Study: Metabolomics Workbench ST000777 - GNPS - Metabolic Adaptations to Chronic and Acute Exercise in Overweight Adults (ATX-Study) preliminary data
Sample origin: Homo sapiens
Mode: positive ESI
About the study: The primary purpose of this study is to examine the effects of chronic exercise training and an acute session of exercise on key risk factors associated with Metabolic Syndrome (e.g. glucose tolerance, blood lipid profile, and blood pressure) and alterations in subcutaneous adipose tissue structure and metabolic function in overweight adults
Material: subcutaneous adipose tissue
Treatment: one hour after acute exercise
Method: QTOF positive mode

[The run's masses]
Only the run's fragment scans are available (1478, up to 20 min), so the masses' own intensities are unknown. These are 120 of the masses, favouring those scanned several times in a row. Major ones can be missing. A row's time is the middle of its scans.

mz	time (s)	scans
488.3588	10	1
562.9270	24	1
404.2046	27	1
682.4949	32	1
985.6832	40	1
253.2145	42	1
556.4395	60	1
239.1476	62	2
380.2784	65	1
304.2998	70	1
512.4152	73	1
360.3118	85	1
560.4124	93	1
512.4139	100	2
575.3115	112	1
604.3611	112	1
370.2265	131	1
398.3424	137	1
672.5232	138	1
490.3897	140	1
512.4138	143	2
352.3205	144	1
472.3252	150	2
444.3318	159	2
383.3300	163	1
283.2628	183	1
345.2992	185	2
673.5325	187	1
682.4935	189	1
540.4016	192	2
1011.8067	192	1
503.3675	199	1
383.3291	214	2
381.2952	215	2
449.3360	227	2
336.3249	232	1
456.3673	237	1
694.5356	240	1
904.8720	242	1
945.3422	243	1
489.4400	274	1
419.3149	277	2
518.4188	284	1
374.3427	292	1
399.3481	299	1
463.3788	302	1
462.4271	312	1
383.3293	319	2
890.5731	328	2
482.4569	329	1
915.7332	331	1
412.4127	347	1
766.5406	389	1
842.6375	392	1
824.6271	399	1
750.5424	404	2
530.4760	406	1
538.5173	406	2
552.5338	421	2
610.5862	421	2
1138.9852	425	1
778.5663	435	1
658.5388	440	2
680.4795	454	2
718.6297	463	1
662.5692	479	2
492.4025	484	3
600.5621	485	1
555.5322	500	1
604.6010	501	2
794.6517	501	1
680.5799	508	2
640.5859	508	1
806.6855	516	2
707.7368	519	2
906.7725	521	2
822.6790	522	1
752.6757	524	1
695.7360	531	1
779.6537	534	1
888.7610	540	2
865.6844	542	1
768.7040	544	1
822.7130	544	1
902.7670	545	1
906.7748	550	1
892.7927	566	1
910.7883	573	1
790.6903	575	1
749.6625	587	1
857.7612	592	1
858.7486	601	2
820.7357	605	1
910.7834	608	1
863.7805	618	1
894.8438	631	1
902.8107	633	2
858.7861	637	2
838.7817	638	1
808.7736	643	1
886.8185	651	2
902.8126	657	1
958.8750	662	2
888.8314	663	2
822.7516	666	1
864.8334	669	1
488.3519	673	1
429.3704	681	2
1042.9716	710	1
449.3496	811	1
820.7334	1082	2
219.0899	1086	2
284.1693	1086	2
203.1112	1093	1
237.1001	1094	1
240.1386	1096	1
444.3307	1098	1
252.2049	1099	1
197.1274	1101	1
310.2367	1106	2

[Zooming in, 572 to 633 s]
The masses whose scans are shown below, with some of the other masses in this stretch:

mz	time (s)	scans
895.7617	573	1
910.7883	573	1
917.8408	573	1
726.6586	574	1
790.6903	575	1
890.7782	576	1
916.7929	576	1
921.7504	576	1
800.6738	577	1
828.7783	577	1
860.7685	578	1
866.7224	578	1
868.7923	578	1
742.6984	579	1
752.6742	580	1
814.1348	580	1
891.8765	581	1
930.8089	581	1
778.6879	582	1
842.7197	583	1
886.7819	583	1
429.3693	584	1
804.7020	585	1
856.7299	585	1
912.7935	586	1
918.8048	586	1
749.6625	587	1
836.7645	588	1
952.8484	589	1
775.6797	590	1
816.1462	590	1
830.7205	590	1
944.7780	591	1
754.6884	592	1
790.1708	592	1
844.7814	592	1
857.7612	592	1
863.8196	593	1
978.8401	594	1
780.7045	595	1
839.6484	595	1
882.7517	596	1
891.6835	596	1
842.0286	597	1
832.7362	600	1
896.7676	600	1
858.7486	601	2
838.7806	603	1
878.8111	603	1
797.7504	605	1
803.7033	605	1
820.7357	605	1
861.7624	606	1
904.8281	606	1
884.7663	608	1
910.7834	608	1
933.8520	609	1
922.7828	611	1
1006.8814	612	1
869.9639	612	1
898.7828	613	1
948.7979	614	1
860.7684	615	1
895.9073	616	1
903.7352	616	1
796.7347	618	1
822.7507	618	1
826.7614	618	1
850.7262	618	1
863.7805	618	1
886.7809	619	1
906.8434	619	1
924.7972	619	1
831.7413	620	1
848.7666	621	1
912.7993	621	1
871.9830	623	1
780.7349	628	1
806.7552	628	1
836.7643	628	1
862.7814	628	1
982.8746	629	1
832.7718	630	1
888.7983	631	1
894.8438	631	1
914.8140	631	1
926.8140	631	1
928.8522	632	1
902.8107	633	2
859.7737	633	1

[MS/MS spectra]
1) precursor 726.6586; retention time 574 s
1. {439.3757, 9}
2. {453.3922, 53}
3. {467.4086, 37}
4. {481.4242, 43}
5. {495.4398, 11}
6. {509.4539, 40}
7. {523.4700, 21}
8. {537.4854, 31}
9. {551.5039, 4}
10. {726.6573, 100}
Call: triacylglycerol; TG 41:0; C44H84O6; [M+NH4]+.
Peak formulas, by exact mass: 726.6573 = C44H88NO6+ precursor | 551.5039 = C35H67O4+ | 537.4854 = C34H65O4+ | 523.4700 = C33H63O4+ | 509.4539 = C32H61O4+ | 495.4398 = C31H59O4+ | 481.4242 = C30H57O4+ | 467.4086 = C29H55O4+ | 453.3922 = C28H53O4+

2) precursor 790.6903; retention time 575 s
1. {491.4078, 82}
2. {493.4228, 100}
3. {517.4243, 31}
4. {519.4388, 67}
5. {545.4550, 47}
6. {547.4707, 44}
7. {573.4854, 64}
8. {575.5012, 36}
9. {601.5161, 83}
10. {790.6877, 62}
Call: triacylglycerol; TG 46:3; C49H88O6; [M+NH4]+.
Peak formulas, by exact mass: 790.6877 = C49H92NO6+ precursor | 601.5161 = C39H69O4+ | 575.5012 = C37H67O4+ | 573.4854 = C37H65O4+ | 547.4707 = C35H63O4+ | 545.4550 = C35H61O4+ | 519.4388 = C33H59O4+ | 517.4243 = C33H57O4+ | 493.4228 = C31H57O4+ | 491.4078 = C31H55O4+

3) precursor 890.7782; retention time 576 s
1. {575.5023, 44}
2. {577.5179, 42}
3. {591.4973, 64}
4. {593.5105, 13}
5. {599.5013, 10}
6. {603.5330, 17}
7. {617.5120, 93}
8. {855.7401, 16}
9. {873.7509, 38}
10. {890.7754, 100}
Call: Best ion formula, uncertain: C55H104NO7+.
Peak formulas, by exact mass: 890.7754 = C55H104NO7+ precursor | 873.7509 = C55H101O7+ | 855.7401 = C55H99O6+ | 617.5120 = C39H69O5+ | 603.5330 = C39H71O4+ | 591.4973 = C37H67O5+ | 577.5179 = C37H69O4+ | 575.5023 = C37H67O4+

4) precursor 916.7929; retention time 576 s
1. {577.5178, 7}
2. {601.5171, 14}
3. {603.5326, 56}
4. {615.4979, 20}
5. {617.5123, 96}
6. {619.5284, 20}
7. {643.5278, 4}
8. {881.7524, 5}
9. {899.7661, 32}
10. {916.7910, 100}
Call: [M+NH4]+ of C57H102O7. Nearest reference: TG 54:4;O; the fit is partial. Sum composition; the individual chains are not resolved.
Peak formulas, by exact mass: 916.7910 = C57H106NO7+ precursor | 899.7661 = C57H103O7+ | 617.5123 = C39H69O5+ | 603.5326 = C39H71O4+ | 601.5171 = C39H69O4+

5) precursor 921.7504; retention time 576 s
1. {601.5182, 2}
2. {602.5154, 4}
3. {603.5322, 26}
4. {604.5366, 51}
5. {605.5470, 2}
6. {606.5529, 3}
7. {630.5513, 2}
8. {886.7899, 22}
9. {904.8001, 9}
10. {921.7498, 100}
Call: Comes out with scan 4, and together they fit one molecule, C57H102O7, as [M+NH4]+ there and [M+Na]+ here. So this ion is probably C57H102NaO7+.

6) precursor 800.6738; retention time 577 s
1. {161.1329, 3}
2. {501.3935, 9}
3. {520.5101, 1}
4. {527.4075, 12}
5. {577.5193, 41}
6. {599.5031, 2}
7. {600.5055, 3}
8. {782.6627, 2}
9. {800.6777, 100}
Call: Best ion formula, uncertain: C50H90NO6+.
Peak formulas, by exact mass: 800.6777 = C50H90NO6+ precursor | 599.5031 = C39H67O4+ | 577.5193 = C37H69O4+ | 527.4075 = C34H55O4+ | 501.3935 = C32H53O4+ | 161.1329 = C12H17+

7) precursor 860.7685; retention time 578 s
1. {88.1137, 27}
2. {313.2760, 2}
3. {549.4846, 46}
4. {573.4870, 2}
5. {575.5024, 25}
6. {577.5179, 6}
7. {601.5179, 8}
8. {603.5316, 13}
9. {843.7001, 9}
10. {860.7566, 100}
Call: The ion is C54H102NO6+.

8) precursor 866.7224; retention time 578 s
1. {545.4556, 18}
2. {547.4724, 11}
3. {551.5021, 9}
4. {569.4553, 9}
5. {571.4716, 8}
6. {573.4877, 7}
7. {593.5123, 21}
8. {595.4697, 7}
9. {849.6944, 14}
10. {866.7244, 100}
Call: Level 3: TG 52:7 | C55H92O6 | [M+NH4]+.
Peak formulas, by exact mass: 866.7244 = C55H96NO6+ precursor | 849.6944 = C55H93O6+ | 595.4697 = C39H63O4+ | 593.5123 = C37H69O5+ | 573.4877 = C37H65O4+ | 571.4716 = C37H63O4+ | 569.4553 = C37H61O4+ | 551.5021 = C35H67O4+ | 547.4724 = C35H63O4+ | 545.4556 = C35H61O4+

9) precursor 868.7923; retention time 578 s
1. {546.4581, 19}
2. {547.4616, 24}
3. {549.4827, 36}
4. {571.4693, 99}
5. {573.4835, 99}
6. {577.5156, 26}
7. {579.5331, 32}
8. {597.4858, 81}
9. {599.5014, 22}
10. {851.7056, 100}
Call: Best ion formula, uncertain: C53H106NO7+. The call may need more than this one scan.

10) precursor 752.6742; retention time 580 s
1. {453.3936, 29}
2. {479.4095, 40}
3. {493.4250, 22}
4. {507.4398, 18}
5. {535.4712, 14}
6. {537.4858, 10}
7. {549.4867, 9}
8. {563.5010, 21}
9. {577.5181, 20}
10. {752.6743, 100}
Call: triacylglycerol; TG 43:1; C46H86O6; [M+NH4]+.
Peak formulas, by exact mass: 752.6743 = C46H90NO6+ precursor | 577.5181 = C37H69O4+ | 563.5010 = C36H67O4+ | 549.4867 = C35H65O4+ | 537.4858 = C34H65O4+ | 535.4712 = C34H63O4+ | 507.4398 = C32H59O4+ | 493.4250 = C31H57O4+ | 479.4095 = C30H55O4+ | 453.3936 = C28H53O4+

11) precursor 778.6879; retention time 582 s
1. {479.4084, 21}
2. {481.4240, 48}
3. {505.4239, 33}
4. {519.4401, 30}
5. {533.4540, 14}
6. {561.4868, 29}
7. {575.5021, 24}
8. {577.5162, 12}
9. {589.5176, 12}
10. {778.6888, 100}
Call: [M+NH4]+ of TG 45:2, C48H88O6 (rule-based lipid annotation).
Peak formulas, by exact mass: 778.6888 = C48H92NO6+ precursor | 589.5176 = C38H69O4+ | 577.5162 = C37H69O4+ | 575.5021 = C37H67O4+ | 561.4868 = C36H65O4+ | 533.4540 = C34H61O4+ | 519.4401 = C33H59O4+ | 505.4239 = C32H57O4+ | 481.4240 = C30H57O4+ | 479.4084 = C30H55O4+

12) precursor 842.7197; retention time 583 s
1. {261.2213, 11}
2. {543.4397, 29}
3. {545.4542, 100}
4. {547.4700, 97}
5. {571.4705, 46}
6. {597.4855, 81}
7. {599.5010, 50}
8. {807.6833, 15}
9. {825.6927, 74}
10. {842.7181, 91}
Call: Level 3: TG 50:5 | C53H92O6 | [M+NH4]+. Sum composition; the individual chains are not resolved.
Peak formulas, by exact mass: 842.7181 = C53H96NO6+ precursor | 825.6927 = C53H93O6+ | 807.6833 = C53H91O5+ | 599.5010 = C39H67O4+ | 597.4855 = C39H65O4+ | 571.4705 = C37H63O4+ | 547.4700 = C35H63O4+ | 545.4542 = C35H61O4+ | 543.4397 = C35H59O4+ | 261.2213 = C18H29O+

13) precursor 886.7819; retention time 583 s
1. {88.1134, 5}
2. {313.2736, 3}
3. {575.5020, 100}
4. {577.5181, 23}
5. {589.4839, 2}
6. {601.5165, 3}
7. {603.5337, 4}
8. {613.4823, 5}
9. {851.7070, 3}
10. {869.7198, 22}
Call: Level 3: TG 53:4 | C56H100O6 | [M+NH4]+.
Peak formulas, by exact mass: 603.5337 = C39H71O4+ | 577.5181 = C37H69O4+ | 575.5020 = C37H67O4+

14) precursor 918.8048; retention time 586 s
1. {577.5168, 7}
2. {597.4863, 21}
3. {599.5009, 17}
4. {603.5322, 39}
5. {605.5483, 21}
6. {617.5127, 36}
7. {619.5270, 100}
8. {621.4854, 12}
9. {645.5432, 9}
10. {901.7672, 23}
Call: Best ion formula, uncertain: C57H108NO7+.
Peak formulas, by exact mass: 645.5432 = C41H73O5+ | 619.5270 = C39H71O5+ | 617.5127 = C39H69O5+ | 605.5483 = C39H73O4+ | 603.5322 = C39H71O4+ | 577.5168 = C37H69O4+

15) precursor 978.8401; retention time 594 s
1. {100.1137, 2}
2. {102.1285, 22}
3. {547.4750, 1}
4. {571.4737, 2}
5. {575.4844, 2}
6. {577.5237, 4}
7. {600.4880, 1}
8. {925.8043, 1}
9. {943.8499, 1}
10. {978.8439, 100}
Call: Best ion formula, uncertain: C63H112NO6+. A better scan would help confirm this.
Peak formulas, by exact mass: 978.8439 = C63H112NO6+ precursor | 577.5237 = C40H67NO+• | 575.4844 = C40H63O2+ | 571.4737 = C37H63O4+ | 102.1285 = C6H16N+

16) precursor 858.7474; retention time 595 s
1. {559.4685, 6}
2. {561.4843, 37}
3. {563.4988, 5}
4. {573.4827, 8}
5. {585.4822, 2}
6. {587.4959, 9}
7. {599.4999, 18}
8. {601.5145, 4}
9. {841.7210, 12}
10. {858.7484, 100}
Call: Best ion formula, uncertain: C54H98NO6+. What was isolated is the M+2 isotope of that ion.

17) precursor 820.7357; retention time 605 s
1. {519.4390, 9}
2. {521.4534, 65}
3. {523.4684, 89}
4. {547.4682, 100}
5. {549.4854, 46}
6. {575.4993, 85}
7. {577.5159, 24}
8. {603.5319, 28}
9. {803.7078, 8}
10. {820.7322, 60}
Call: triacylglycerol; TG 48:2; C51H94O6; [M+NH4]+.
Peak formulas, by exact mass: 820.7322 = C51H98NO6+ precursor | 603.5319 = C39H71O4+ | 549.4854 = C35H65O4+ | 519.4390 = C33H59O4+

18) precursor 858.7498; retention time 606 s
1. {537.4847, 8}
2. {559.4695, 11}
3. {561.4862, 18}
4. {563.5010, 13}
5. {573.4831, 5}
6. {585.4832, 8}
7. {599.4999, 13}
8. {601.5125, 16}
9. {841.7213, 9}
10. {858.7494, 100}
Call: triacylglycerol; TG 51:4; C54H96O6; [M+NH4]+.
Peak formulas, by exact mass: 858.7494 = C54H100NO6+ precursor | 563.5010 = C36H67O4+ | 561.4862 = C36H65O4+ | 559.4695 = C36H63O4+

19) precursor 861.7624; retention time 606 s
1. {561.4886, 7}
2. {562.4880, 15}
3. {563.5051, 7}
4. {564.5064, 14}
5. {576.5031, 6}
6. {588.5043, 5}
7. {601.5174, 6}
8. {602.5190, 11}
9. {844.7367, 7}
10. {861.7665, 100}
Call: Best ion formula, uncertain: C53H101N2O6+. Another ion of the same compound would help confirm this.

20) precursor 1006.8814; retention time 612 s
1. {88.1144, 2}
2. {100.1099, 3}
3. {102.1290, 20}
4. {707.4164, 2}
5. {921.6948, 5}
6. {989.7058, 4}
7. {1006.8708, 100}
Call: Best ion formula, uncertain: C65H116NO6+. A better scan would help confirm this.

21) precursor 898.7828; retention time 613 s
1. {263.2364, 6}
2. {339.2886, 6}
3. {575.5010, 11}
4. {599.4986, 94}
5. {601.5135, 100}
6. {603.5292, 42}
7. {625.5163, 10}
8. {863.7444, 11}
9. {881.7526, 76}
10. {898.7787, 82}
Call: triacylglycerol; TG 54:5; C57H100O6; [M+NH4]+.
Peak formulas, by exact mass: 898.7787 = C57H104NO6+ precursor | 863.7444 = C57H99O5+ | 625.5163 = C41H69O4+ | 575.5010 = C37H67O4+ | 339.2886 = C21H39O3+ | 263.2364 = C18H31O+

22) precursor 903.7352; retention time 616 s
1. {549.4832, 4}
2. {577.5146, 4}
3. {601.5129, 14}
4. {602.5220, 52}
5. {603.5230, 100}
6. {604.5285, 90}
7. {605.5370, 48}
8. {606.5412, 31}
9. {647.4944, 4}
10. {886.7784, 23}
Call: Appears at about the same time as scan 21, and the two masses fit one molecule, C57H100O6, as [M+NH4]+ there and [M+Na]+ here. So this ion is probably C57H100NaO6+.

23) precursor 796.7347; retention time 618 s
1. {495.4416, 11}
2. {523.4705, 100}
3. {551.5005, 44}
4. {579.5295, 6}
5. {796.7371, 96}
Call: [M+NH4]+ of TG 46:0, C49H94O6 (rule-based lipid annotation).
Peak formulas, by exact mass: 796.7371 = C49H98NO6+ precursor | 551.5005 = C35H67O4+ | 523.4705 = C33H63O4+ | 495.4416 = C31H59O4+

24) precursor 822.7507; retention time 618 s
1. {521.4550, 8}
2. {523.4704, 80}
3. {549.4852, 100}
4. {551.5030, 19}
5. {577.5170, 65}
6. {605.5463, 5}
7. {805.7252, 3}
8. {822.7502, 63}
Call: Lipid: TG 48:1 (C51H96O6, [M+NH4]+).
Peak formulas, by exact mass: 822.7502 = C51H100NO6+ precursor | 577.5170 = C37H69O4+ | 551.5030 = C35H67O4+ | 549.4852 = C35H65O4+ | 523.4704 = C33H63O4+ | 521.4550 = C33H61O4+

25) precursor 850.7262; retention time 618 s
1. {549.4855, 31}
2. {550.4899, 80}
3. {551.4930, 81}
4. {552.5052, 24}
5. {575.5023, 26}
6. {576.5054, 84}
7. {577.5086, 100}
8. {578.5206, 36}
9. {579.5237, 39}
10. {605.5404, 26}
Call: Best ion formula, uncertain: C55H96NO5+.
Peak formulas, by exact mass: 605.5404 = C38H71NO4+• | 577.5086 = C36H67NO4+• | 575.5023 = C37H67O4+ | 549.4855 = C35H65O4+

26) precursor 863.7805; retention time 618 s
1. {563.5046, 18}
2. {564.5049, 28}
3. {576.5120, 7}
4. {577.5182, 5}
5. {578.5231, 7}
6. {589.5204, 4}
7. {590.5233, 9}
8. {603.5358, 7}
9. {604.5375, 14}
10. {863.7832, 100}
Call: Best ion formula, uncertain: C53H103N2O6+. Another ion of the same compound would help confirm this.
Peak formulas, by exact mass: 863.7832 = C53H103N2O6+ precursor | 603.5358 = C39H71O4+ | 589.5204 = C38H69O4+ | 576.5120 = C37H68O4+• | 563.5046 = C36H67O4+

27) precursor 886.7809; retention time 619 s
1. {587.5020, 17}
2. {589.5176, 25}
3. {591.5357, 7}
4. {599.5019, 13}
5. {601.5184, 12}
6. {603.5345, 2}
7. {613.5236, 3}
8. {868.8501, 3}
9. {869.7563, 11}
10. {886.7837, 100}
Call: [M+NH4]+ of TG 53:4, C56H100O6 (rule-based lipid annotation).
Peak formulas, by exact mass: 886.7837 = C56H104NO6+ precursor | 869.7563 = C56H101O6+ | 603.5345 = C39H71O4+ | 601.5184 = C39H69O4+ | 599.5019 = C39H67O4+ | 591.5357 = C38H71O4+ | 589.5176 = C38H69O4+ | 587.5020 = C38H67O4+

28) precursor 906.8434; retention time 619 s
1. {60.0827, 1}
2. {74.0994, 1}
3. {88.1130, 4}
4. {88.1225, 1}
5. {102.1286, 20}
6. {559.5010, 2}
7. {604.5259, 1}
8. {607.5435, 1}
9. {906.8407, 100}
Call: Fragments with one fitting formula: 102.1286 C6H16N+, 88.1130 C5H14N+.

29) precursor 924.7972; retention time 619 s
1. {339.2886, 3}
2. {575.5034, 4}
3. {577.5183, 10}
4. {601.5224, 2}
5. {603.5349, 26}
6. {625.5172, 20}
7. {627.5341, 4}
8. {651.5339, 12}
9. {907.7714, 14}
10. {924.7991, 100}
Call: [M+NH4]+ of TG 56:6, C59H102O6 (rule-based lipid annotation).
Peak formulas, by exact mass: 924.7991 = C59H106NO6+ precursor | 907.7714 = C59H103O6+ | 651.5339 = C43H71O4+ | 627.5341 = C41H71O4+ | 625.5172 = C41H69O4+ | 603.5349 = C39H71O4+ | 601.5224 = C39H69O4+ | 577.5183 = C37H69O4+ | 575.5034 = C37H67O4+ | 339.2886 = C21H39O3+

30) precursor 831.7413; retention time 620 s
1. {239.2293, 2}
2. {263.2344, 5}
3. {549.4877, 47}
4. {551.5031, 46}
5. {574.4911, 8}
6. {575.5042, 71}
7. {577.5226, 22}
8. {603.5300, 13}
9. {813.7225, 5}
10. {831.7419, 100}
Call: C53H99O6+; most likely C53H98O6 as [M+H]+. No structure assigned.
Peak formulas, by exact mass: 831.7419 = C53H99O6+ precursor | 577.5226 = C37H69O4+ | 575.5042 = C37H67O4+ | 551.5031 = C35H67O4+ | 549.4877 = C35H65O4+

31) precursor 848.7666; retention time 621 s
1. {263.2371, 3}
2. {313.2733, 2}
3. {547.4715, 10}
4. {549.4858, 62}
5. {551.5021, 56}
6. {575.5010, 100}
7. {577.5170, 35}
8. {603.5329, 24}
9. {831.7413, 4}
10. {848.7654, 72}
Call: Elutes with scan 30, and together they fit one molecule, C53H98O6, as [M+H]+ there and [M+NH4]+ here. Level 3: TG 50:2 | C53H98O6 | [M+NH4]+.
Peak formulas, by exact mass: 848.7654 = C53H102NO6+ precursor | 831.7413 = C53H99O6+ | 603.5329 = C39H71O4+ | 577.5170 = C37H69O4+ | 575.5010 = C37H67O4+ | 551.5021 = C35H67O4+ | 549.4858 = C35H65O4+ | 547.4715 = C35H63O4+

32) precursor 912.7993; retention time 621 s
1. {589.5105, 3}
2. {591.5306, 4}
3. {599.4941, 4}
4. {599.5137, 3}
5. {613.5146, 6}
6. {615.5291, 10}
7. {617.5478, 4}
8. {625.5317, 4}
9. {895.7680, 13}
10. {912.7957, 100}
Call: Formula only (level 4): ion C58H106NO6+; adduct uncertain.
Peak formulas, by exact mass: 912.7957 = C58H106NO6+ precursor | 617.5478 = C40H73O4+ | 599.4941 = C38H65NO4+•

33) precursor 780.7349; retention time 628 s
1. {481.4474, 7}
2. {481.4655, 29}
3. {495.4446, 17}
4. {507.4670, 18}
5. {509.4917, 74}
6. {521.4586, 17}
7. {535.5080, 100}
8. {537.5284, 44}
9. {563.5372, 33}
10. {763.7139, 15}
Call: C49H98NO5+; most likely C49H94O5 as [M+NH4]+. No structure assigned.
Peak formulas, by exact mass: 763.7139 = C49H95O5+ | 563.5372 = C37H71O3+ | 535.5080 = C35H67O3+ | 509.4917 = C33H65O3+

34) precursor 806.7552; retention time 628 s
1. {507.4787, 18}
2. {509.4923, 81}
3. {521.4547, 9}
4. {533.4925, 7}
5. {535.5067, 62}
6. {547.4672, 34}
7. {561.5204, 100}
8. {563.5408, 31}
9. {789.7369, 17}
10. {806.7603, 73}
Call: The ion is C51H100NO5+.
Peak formulas, by exact mass: 806.7603 = C51H100NO5+ precursor | 789.7369 = C51H97O5+ | 563.5408 = C37H71O3+ | 535.5067 = C35H67O3+ | 533.4925 = C35H65O3+ | 521.4547 = C33H61O4+ | 509.4923 = C33H65O3+ | 507.4787 = C33H63O3+

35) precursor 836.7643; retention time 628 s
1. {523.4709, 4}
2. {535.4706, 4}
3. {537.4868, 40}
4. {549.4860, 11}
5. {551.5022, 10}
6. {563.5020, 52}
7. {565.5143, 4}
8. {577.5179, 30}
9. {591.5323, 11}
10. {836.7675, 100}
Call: triacylglycerol; TG 49:1; C52H98O6; [M+NH4]+.
Peak formulas, by exact mass: 836.7675 = C52H102NO6+ precursor | 591.5323 = C38H71O4+ | 577.5179 = C37H69O4+ | 563.5020 = C36H67O4+ | 551.5022 = C35H67O4+ | 549.4860 = C35H65O4+ | 537.4868 = C34H65O4+ | 535.4706 = C34H63O4+ | 523.4709 = C33H63O4+

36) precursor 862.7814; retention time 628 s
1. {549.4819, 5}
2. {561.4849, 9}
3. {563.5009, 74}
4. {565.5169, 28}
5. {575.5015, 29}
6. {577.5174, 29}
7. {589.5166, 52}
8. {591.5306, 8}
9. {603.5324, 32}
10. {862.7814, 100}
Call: [M+NH4]+ of TG 51:2, C54H100O6 (rule-based lipid annotation). Only the total of carbons and double bonds is known.
Peak formulas, by exact mass: 862.7814 = C54H104NO6+ precursor | 603.5324 = C39H71O4+ | 589.5166 = C38H69O4+ | 577.5174 = C37H69O4+ | 575.5015 = C37H67O4+ | 565.5169 = C36H69O4+ | 563.5009 = C36H67O4+ | 561.4849 = C36H65O4+

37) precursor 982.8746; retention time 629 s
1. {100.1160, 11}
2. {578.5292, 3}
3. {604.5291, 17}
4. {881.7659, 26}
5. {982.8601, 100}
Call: Best ion formula, uncertain: C63H116NO6+.

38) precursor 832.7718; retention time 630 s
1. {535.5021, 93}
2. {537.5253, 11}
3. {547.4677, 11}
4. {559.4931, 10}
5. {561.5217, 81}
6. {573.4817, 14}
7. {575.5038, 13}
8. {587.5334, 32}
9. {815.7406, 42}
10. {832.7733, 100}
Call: Best ion formula, uncertain: C53H102NO5+. A better scan would help confirm this.

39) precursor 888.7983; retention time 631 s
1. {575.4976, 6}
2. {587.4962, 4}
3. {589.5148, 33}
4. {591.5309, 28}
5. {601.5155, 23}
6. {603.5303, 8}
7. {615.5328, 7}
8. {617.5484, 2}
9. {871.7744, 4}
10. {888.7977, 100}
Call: triacylglycerol; TG 53:3; C56H102O6; [M+NH4]+.
Peak formulas, by exact mass: 888.7977 = C56H106NO6+ precursor | 871.7744 = C56H103O6+ | 617.5484 = C40H73O4+ | 615.5328 = C40H71O4+

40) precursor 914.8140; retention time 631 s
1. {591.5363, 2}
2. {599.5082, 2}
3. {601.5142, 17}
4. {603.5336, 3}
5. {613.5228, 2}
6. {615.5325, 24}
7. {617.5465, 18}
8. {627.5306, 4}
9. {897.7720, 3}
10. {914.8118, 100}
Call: triacylglycerol; TG 55:4; C58H104O6; [M+NH4]+.
Peak formulas, by exact mass: 914.8118 = C58H108NO6+ precursor | 615.5325 = C40H71O4+ | 613.5228 = C40H69O4+ | 603.5336 = C39H71O4+ | 591.5363 = C38H71O4+

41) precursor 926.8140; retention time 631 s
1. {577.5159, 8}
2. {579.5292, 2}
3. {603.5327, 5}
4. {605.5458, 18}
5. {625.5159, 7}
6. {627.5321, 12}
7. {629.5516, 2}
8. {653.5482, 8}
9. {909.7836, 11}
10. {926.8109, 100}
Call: The ion is best explained as C59H108NO6+.
Peak formulas, by exact mass: 926.8109 = C59H108NO6+ precursor | 653.5482 = C43H73O4+ | 629.5516 = C41H73O4+ | 627.5321 = C41H71O4+ | 625.5159 = C41H69O4+ | 603.5327 = C39H71O4+

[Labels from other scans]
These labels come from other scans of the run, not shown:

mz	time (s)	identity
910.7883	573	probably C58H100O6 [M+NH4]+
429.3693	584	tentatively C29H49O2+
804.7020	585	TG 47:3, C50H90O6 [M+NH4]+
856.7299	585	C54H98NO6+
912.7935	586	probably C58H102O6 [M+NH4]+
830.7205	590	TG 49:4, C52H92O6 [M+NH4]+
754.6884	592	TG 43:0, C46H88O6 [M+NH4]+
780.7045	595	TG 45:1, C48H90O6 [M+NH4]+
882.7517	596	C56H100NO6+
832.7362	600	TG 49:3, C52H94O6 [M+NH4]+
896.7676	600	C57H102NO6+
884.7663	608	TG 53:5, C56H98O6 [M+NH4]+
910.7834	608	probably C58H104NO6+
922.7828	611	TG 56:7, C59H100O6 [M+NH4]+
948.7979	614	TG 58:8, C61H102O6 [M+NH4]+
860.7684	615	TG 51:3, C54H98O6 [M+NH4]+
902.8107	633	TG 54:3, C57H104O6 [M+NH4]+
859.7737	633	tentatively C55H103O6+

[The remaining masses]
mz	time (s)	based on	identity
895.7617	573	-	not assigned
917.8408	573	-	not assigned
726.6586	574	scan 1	TG 41:0, C44H84O6 [M+NH4]+
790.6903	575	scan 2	TG 46:3, C49H88O6 [M+NH4]+
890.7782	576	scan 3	tentatively C55H104NO7+
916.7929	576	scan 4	tentatively TG 54:4;O or an isomer, C57H102O7 [M+NH4]+
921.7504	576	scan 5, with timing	probably [M+Na]+ of the molecule that gives 916.7929 (tentatively TG 54:4;O or an isomer)
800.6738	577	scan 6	tentatively C50H90NO6+
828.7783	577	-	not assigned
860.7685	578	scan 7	probably C54H102NO6+
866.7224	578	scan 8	TG 52:7, C55H92O6 [M+NH4]+
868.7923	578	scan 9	tentatively C53H106NO7+
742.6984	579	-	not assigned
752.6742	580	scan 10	TG 43:1, C46H86O6 [M+NH4]+
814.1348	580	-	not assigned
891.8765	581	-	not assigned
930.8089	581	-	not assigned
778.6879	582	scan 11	TG 45:2, C48H88O6 [M+NH4]+
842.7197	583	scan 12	TG 50:5, C53H92O6 [M+NH4]+
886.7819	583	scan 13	TG 53:4, C56H100O6 [M+NH4]+
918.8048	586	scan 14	tentatively C57H108NO7+
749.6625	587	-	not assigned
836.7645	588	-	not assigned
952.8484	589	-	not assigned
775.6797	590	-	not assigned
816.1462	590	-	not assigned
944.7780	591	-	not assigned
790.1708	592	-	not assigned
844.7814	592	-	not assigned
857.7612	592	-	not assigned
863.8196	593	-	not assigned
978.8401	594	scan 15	tentatively C63H112NO6+
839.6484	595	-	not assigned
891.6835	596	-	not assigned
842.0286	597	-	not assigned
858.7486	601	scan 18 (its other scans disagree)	TG 51:4, C54H96O6 [M+NH4]+
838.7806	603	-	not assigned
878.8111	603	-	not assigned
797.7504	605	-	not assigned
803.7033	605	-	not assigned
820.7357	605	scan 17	TG 48:2, C51H94O6 [M+NH4]+
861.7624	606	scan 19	tentatively C53H101N2O6+
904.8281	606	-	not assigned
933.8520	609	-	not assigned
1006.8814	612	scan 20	tentatively C65H116NO6+
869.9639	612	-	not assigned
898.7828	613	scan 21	TG 54:5, C57H100O6 [M+NH4]+
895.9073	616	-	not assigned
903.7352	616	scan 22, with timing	probably [M+Na]+ of the molecule that gives 898.7828 (TG 54:5)
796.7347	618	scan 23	TG 46:0, C49H94O6 [M+NH4]+
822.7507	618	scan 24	TG 48:1, C51H96O6 [M+NH4]+
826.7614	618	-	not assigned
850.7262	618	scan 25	tentatively C55H96NO5+
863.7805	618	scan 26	tentatively C53H103N2O6+
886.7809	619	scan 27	TG 53:4, C56H100O6 [M+NH4]+
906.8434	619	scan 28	not assigned
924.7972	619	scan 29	TG 56:6, C59H102O6 [M+NH4]+
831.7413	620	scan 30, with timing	probably [M+H]+ of the molecule that gives 848.7666 (TG 50:2)
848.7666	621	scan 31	TG 50:2, C53H98O6 [M+NH4]+
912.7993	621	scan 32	C58H106NO6+
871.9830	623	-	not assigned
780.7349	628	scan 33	probably C49H94O5 [M+NH4]+
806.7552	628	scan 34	C51H100NO5+
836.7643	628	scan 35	TG 49:1, C52H98O6 [M+NH4]+
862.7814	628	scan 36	TG 51:2, C54H100O6 [M+NH4]+
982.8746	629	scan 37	tentatively C63H116NO6+
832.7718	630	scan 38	tentatively C53H102NO5+
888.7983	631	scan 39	TG 53:3, C56H102O6 [M+NH4]+
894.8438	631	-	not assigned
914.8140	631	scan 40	TG 55:4, C58H104O6 [M+NH4]+
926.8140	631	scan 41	C59H108NO6+
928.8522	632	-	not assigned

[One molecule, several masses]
- At 576 s, 2 masses probably come from one molecule, tentatively TG 54:4;O or an isomer (C57H102O7): 916.7929 [M+NH4]+ and 921.7504 [M+Na]+.
- At 613 s, 2 masses probably come from one molecule, TG 54:5 (C57H100O6): 898.7828 [M+NH4]+ and 903.7352 [M+Na]+.
- At 621 s, 2 masses probably come from one molecule, TG 50:2 (C53H98O6): 848.7666 [M+NH4]+ and 831.7413 [M+H]+.